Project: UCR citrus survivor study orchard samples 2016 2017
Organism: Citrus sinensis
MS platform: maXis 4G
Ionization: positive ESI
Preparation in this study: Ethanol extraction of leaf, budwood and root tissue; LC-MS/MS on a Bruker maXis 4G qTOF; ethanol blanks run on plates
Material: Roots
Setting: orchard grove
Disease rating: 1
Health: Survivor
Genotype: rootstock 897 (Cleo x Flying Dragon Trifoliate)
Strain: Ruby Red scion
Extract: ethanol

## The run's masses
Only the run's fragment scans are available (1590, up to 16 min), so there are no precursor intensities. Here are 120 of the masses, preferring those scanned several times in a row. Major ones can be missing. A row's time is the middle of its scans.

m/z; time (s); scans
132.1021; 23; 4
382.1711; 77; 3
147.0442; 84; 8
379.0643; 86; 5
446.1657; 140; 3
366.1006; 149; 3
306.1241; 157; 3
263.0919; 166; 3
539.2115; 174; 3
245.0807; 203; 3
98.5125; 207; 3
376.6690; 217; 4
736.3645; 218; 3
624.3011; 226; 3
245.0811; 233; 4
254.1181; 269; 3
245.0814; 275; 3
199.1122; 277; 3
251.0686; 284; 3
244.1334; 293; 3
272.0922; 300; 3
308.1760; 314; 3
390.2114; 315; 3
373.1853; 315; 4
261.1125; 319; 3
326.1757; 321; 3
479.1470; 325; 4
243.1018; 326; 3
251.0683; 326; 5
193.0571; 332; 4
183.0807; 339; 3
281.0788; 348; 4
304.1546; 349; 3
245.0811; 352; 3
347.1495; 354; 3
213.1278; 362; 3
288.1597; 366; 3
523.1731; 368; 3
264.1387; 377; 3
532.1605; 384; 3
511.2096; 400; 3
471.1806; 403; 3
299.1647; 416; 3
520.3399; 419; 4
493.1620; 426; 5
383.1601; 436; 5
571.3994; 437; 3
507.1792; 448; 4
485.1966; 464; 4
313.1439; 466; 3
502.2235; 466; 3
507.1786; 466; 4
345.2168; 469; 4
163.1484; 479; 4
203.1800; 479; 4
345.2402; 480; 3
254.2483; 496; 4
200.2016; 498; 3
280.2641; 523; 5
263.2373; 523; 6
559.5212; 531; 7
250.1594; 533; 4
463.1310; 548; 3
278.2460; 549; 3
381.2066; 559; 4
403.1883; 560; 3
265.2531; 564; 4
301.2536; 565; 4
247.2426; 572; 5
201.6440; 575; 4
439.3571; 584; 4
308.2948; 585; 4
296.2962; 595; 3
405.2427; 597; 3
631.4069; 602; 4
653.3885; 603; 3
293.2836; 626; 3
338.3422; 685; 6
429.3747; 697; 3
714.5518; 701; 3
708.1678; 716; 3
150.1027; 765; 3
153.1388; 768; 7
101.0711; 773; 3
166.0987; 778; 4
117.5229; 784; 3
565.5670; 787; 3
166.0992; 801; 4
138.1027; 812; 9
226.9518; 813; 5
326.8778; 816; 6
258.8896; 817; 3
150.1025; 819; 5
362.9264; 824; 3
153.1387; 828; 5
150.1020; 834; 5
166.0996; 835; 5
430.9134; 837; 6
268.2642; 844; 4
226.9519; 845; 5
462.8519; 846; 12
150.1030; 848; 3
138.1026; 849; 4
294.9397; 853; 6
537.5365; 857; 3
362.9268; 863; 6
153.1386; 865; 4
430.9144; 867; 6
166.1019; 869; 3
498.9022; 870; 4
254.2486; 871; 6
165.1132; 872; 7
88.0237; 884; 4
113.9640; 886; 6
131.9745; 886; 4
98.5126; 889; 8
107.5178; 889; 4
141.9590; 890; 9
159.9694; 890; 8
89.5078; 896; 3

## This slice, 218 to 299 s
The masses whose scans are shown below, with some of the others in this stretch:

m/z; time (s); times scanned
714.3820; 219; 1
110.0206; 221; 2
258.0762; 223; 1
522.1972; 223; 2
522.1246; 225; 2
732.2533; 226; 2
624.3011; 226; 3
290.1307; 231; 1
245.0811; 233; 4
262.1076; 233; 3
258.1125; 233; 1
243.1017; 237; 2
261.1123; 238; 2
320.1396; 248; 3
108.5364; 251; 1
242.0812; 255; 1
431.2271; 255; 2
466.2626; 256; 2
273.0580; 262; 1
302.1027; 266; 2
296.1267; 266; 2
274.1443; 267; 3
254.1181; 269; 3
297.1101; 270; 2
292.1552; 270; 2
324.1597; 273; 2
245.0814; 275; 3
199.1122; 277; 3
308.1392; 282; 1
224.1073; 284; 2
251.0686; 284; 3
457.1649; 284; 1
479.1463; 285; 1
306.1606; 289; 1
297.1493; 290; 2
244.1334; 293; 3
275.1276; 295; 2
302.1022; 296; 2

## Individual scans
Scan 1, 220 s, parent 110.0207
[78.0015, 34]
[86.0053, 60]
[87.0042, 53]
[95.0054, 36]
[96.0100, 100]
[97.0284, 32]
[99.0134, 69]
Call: Reads as inorganic or metal-containing ion. This scan alone may not settle the call. Estimated probability 0.87.

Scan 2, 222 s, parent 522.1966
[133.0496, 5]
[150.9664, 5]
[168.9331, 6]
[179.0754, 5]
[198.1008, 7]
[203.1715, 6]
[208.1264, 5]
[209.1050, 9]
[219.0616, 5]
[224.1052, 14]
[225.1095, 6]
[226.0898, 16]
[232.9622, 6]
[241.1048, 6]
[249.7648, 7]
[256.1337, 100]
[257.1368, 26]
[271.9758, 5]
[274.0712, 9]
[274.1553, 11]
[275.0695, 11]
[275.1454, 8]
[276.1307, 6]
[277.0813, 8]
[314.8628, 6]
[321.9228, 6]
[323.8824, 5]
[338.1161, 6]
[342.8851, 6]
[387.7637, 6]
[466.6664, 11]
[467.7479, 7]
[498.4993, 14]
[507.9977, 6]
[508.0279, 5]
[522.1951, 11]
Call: Likely formula C25H31NO11 ([M+H]+, ion C25H32NO11+). This scan alone may not settle the call. Estimated probability 0.73.
Peak formulas, by exact mass: 133.0496 C5H9O4+ | 224.1052 C15H14NO+ | 226.0898 C7H16NO7+ | 241.1048 C12H17O5+ | 256.1337 C16H18NO2+ | 274.0712 C14H12NO5+ | 275.0695 C18H11O3+ | 522.1951 precursor
Ranked candidates for C25H31NO11 [M+H]+: COc1c(C=CC(C)(C)OC2OC(COC(=O)CC(=O)O)C(O)C(O)C2O)c(=O)n(C)c2ccccc12 (in silico): 0.10 | something else: 0.90

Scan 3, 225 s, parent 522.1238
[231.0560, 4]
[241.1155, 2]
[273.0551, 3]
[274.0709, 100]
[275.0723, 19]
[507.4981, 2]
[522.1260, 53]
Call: Ranked ion formulas (unconfirmed): C16H29NO16P+ 0.18; C15H30N3O13P2+ 0.13.

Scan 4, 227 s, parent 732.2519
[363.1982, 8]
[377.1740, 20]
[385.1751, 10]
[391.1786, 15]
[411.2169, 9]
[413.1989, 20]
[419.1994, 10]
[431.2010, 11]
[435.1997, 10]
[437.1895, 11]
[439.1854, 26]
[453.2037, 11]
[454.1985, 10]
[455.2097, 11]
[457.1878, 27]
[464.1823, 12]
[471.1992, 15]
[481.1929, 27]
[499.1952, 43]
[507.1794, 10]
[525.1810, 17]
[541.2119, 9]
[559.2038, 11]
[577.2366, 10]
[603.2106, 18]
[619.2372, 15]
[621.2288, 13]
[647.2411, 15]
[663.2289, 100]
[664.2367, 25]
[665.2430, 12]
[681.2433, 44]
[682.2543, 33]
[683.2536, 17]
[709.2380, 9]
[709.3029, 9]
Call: Mass differences fit C5H7NO3 to 603.2106. Ranked ion formulas (unconfirmed): C35H42NO16+ 0.15.

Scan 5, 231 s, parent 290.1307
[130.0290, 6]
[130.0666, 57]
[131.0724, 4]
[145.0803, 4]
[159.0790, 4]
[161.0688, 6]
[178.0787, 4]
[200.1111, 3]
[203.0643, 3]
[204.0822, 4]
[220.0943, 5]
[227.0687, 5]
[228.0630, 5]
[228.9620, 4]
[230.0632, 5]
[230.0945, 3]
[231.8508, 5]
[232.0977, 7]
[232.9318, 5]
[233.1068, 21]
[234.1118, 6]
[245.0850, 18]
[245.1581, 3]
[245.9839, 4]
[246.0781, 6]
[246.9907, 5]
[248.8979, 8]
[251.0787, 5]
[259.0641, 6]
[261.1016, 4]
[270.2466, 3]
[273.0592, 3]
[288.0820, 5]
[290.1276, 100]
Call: Tentative composition C18H16N3O+. This scan alone may not settle the call.

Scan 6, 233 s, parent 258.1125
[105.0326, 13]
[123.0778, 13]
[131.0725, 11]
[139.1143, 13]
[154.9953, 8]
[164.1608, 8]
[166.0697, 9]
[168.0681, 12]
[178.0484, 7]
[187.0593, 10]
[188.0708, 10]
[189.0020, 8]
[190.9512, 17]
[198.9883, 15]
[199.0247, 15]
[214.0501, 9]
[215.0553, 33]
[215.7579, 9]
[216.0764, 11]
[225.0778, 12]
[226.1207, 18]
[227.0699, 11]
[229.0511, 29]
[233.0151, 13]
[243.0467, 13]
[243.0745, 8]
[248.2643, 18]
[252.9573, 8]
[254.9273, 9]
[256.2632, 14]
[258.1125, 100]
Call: Tentative composition C15H16NO3+.

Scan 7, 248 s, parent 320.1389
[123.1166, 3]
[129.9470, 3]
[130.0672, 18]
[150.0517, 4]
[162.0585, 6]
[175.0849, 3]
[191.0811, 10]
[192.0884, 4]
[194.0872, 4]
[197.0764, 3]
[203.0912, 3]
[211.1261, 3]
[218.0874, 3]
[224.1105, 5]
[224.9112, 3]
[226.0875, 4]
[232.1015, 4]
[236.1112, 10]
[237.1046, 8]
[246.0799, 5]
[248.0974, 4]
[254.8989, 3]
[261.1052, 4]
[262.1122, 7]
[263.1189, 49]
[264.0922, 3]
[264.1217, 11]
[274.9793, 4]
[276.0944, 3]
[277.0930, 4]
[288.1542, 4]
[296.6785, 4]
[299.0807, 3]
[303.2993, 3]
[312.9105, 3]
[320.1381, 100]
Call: Likely formula C19H17N3O2 ([M+H]+, ion C19H18N3O2+). This scan alone may not settle the call. Estimated probability 0.78.
Peak formulas, by exact mass: 175.0849 C10H11N2O+ | 191.0811 C10H11N2O2+ | 226.0875 C14H12NO2+ loss of C5H6N2 | 263.1189 C17H15N2O+ loss of C2H3NO | 320.1381 precursor

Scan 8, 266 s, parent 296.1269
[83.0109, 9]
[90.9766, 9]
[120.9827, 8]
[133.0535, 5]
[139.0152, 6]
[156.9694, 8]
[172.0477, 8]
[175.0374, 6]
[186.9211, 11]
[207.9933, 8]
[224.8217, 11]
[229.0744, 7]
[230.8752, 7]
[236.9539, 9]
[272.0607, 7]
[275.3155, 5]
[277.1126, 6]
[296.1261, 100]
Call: Composition C16H19NNaO3+; not identified further. Another ion of the same compound would help confirm this.

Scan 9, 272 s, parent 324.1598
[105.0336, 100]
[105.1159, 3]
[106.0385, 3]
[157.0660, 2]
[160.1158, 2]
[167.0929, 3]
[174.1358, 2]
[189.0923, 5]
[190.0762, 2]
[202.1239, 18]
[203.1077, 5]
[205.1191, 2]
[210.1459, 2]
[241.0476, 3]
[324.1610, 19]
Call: Tentative composition C20H22NO3+. Estimated probability 0.52.
Peak formulas, by exact mass: 105.0336 C7H5O+ | 189.0923 C12H13O2+ | 202.1239 C13H16NO+ | 203.1077 C13H15O2+ | 324.1610 precursor

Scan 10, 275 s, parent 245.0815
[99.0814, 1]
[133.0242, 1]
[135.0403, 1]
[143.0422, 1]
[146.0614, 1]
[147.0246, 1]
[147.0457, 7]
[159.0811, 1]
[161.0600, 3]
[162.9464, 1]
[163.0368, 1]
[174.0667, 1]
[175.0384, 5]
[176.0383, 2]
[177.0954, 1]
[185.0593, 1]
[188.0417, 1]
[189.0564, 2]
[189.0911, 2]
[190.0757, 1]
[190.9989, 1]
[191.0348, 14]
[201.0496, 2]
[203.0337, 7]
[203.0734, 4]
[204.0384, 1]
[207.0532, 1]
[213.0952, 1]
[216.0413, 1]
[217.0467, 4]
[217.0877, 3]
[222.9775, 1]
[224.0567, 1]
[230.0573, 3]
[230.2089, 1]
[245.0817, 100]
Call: Composition C14H13O4+; not identified further. This scan alone may not settle the call. Estimated probability 0.95.
Peak formulas, by exact mass: 159.0811 C11H11O+ loss of C3H2O3 | 161.0600 C10H9O2+ loss of C4H4O2 | 175.0384 C10H7O3+ loss of C4H6O | 185.0593 C12H9O2+ loss of C2H4O2 | 189.0911 C12H13O2+ loss of C2O2 | 191.0348 C10H7O4+ loss of C4H6 | 203.0337 C11H7O4+ loss of C3H6 | 245.0817 precursor
Ranked candidates for C14H12O4 [M+H]+: C=C(C)C1Cc2c(cc(O)c3ccc(=O)oc23)O1: 0.11 | C=C(C)C1Cc2c(cc3oc(=O)ccc3c2O)O1: 0.09 | something else: 0.80

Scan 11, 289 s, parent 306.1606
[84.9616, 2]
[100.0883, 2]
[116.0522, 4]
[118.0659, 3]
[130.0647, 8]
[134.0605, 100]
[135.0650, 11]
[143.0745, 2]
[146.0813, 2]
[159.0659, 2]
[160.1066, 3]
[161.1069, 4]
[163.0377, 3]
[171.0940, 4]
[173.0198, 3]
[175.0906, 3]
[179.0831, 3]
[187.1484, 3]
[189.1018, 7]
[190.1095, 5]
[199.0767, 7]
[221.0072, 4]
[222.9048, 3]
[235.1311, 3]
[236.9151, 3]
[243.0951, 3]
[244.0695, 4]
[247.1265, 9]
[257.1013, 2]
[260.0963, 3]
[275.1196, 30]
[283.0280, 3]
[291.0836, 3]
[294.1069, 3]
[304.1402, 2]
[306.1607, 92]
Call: Likely formula C19H19N3O ([M+H]+, ion C19H20N3O+). Estimated probability 0.94.
Peak formulas, by exact mass: 130.0647 C9H8N+ | 134.0605 C8H8NO+ | 189.1018 C11H13N2O+ | 275.1196 C18H15N2O+ loss of CH5N | 306.1607 precursor

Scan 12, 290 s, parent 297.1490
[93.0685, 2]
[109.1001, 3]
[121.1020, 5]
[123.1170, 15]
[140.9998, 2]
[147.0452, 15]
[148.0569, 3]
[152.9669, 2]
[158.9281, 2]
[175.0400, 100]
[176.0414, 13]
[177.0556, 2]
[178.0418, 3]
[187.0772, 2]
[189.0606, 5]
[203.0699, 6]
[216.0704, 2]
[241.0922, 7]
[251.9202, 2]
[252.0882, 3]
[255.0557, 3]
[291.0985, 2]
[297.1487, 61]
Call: Composition C19H21O3+; not identified further. Estimated probability 1.00.
Peak formulas, by exact mass: 121.1020 C9H13+ | 123.1170 C9H15+ | 147.0452 C9H7O2+ | 175.0400 C10H7O3+ | 203.0699 C12H11O3+ loss of C7H10 | 297.1487 precursor

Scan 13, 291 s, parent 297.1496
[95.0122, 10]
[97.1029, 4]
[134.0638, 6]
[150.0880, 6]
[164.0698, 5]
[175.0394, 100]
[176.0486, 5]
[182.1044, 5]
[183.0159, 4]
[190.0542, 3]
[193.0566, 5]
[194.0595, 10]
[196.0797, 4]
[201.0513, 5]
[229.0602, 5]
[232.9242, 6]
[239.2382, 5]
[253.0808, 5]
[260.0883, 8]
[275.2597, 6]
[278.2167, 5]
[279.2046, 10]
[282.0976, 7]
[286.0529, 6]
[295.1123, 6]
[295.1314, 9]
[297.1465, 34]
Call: Composition C19H21O3+; not identified further. This scan alone may not settle the call. Estimated probability 0.92.
Peak formulas, by exact mass: 95.0122 C5H3O2+ | 175.0394 C10H7O3+ | 297.1465 precursor

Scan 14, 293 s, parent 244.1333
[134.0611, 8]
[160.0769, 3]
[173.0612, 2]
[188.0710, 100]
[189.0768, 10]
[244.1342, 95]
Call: Likely formula C15H17NO2 ([M+H]+, ion C15H18NO2+). Estimated probability 0.99. Likely class: Quinolines and derivatives.
Peak formulas, by exact mass: 134.0611 C8H8NO+ | 188.0710 C11H10NO2+ loss of C4H8 | 244.1342 precursor
Ranked candidates for C15H17NO2 [M+H]+: Cn1c(=O)c2c(c3ccccc31)OC(C)(C)CC2: 0.20 | something else: 0.80

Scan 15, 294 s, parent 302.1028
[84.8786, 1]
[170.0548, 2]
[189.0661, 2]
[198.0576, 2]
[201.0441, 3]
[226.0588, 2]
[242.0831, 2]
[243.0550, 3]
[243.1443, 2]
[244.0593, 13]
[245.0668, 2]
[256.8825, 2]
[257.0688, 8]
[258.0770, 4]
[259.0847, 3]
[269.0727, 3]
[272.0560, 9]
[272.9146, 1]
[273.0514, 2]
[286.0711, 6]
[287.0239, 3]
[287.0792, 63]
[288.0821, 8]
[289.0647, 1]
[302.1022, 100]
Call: Likely formula C16H15NO5 ([M+H]+, ion C16H16NO5+). Estimated probability 0.97.
Peak formulas, by exact mass: 244.0593 C13H10NO4+ loss of C3H6O | 258.0770 C14H12NO4+ loss of C2H4O | 272.0560 C14H10NO5+ loss of C2H6 | 286.0711 C15H12NO5+ loss of CH4 | 302.1022 precursor
Ranked candidates for C16H15NO5 [M+H]+: Citpressine I, COc1cc(O)c2c(=O)c3ccc(O)c(OC)c3n(C)c2c1: 0.32 | grandisine I, COc1cc(O)c2c(=O)c3ccc(OC)c(O)c3n(C)c2c1: 0.09 | something else: 0.59

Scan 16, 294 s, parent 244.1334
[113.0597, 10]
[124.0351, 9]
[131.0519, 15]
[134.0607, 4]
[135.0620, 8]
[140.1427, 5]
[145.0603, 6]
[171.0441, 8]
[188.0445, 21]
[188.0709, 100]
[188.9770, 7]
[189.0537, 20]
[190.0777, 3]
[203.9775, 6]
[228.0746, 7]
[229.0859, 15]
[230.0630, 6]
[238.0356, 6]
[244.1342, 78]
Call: Likely formula C15H17NO2 ([M+H]+, ion C15H18NO2+). Estimated probability 0.81.
Peak formulas, by exact mass: 113.0597 C6H9O2+ | 171.0441 C11H7O2+ loss of C4H11N | 188.0709 C11H10NO2+ loss of C4H8 | 244.1342 precursor

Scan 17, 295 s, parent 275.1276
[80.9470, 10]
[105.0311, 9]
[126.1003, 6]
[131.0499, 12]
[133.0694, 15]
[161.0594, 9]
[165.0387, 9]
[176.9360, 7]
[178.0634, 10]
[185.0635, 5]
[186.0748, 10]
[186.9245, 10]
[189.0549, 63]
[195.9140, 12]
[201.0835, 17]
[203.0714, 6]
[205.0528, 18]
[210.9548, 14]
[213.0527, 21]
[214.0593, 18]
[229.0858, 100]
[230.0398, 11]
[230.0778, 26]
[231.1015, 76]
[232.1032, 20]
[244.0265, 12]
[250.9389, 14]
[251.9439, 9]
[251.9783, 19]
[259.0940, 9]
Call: Tentative composition C16H19O4+. Estimated probability 0.83.
Peak formulas, by exact mass: 131.0499 C9H7O+ | 161.0594 C10H9O2+ | 189.0549 C11H9O3+ loss of C5H10O | 203.0714 C12H11O3+ loss of C4H8O | 213.0527 C13H9O3+ | 229.0858 C14H13O3+ loss of C2H6O | 231.1015 C14H15O3+ loss of C2H4O | 259.0940 C15H15O4+ loss of CH4

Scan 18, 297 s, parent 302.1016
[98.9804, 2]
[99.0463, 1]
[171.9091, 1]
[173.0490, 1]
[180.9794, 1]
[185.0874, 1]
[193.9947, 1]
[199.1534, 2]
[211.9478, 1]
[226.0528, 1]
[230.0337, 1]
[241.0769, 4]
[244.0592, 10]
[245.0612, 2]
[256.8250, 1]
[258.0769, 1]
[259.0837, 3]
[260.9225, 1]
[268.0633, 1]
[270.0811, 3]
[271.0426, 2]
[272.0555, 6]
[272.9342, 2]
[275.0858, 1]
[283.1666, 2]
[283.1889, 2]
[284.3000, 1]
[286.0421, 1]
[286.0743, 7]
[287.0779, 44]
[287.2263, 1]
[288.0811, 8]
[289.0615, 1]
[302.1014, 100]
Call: Composition C16H16NO5+; not identified further. Estimated probability 0.97. Likely class: Quinolines and derivatives. This scan alone may not settle the call.
Peak formulas, by exact mass: 244.0592 C13H10NO4+ loss of C3H6O | 272.0555 C14H10NO5+ loss of C2H6 | 302.1014 precursor
Ranked candidates for C16H15NO5 [M+H]+: Citrusinine I, COc1cc(O)c2c(=O)c3cccc(O)c3n(C)c2c1OC: 0.22 | 1,5-dihydroxy-2,3-dimethoxy-10-methyl-9-acridone, COc1cc2c(c(O)c1OC)c(=O)c1cccc(O)c1n2C: 0.12 | Citpressine I, COc1cc(O)c2c(=O)c3ccc(O)c(OC)c3n(C)c2c1: 0.05 | something else: 0.61

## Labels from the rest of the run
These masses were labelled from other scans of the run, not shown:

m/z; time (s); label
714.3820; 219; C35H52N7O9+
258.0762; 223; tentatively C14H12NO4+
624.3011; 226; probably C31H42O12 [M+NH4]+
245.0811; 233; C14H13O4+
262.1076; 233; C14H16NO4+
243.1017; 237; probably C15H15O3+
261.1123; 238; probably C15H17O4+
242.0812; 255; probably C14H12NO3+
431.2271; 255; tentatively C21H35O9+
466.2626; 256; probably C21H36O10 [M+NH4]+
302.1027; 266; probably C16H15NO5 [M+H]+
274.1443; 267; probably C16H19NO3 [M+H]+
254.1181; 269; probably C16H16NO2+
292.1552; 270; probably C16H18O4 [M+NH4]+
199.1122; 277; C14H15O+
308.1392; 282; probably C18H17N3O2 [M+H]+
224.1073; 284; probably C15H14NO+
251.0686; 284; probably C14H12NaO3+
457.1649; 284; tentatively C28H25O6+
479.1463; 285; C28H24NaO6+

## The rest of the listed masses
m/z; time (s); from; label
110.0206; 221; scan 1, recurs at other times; probably an inorganic or metal-containing ion (perhaps background, or a peak's tail)
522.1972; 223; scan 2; probably C25H31NO11 [M+H]+
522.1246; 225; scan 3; not assigned
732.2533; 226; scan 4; not assigned
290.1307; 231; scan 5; tentatively C18H16N3O+
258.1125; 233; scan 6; tentatively C15H16NO3+
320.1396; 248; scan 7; probably C19H17N3O2 [M+H]+
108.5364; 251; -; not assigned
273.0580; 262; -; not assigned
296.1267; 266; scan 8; probably C16H19NNaO3+
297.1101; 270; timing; probably [M+Na]+ of the molecule that gives 292.1552 (C16H18O4)
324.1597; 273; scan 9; tentatively C20H22NO3+
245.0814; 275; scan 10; probably C14H13O4+
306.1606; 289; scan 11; probably C19H19N3O [M+H]+
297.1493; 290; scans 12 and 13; C19H21O3+
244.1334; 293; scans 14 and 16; probably C15H17NO2 [M+H]+
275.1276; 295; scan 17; tentatively C16H19O4+
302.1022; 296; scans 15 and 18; probably C16H15NO5 [M+H]+

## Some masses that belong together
- At 270 s, 2 masses probably come from one molecule, C16H18O4: 292.1552 [M+NH4]+ and 297.1101 [M+Na]+.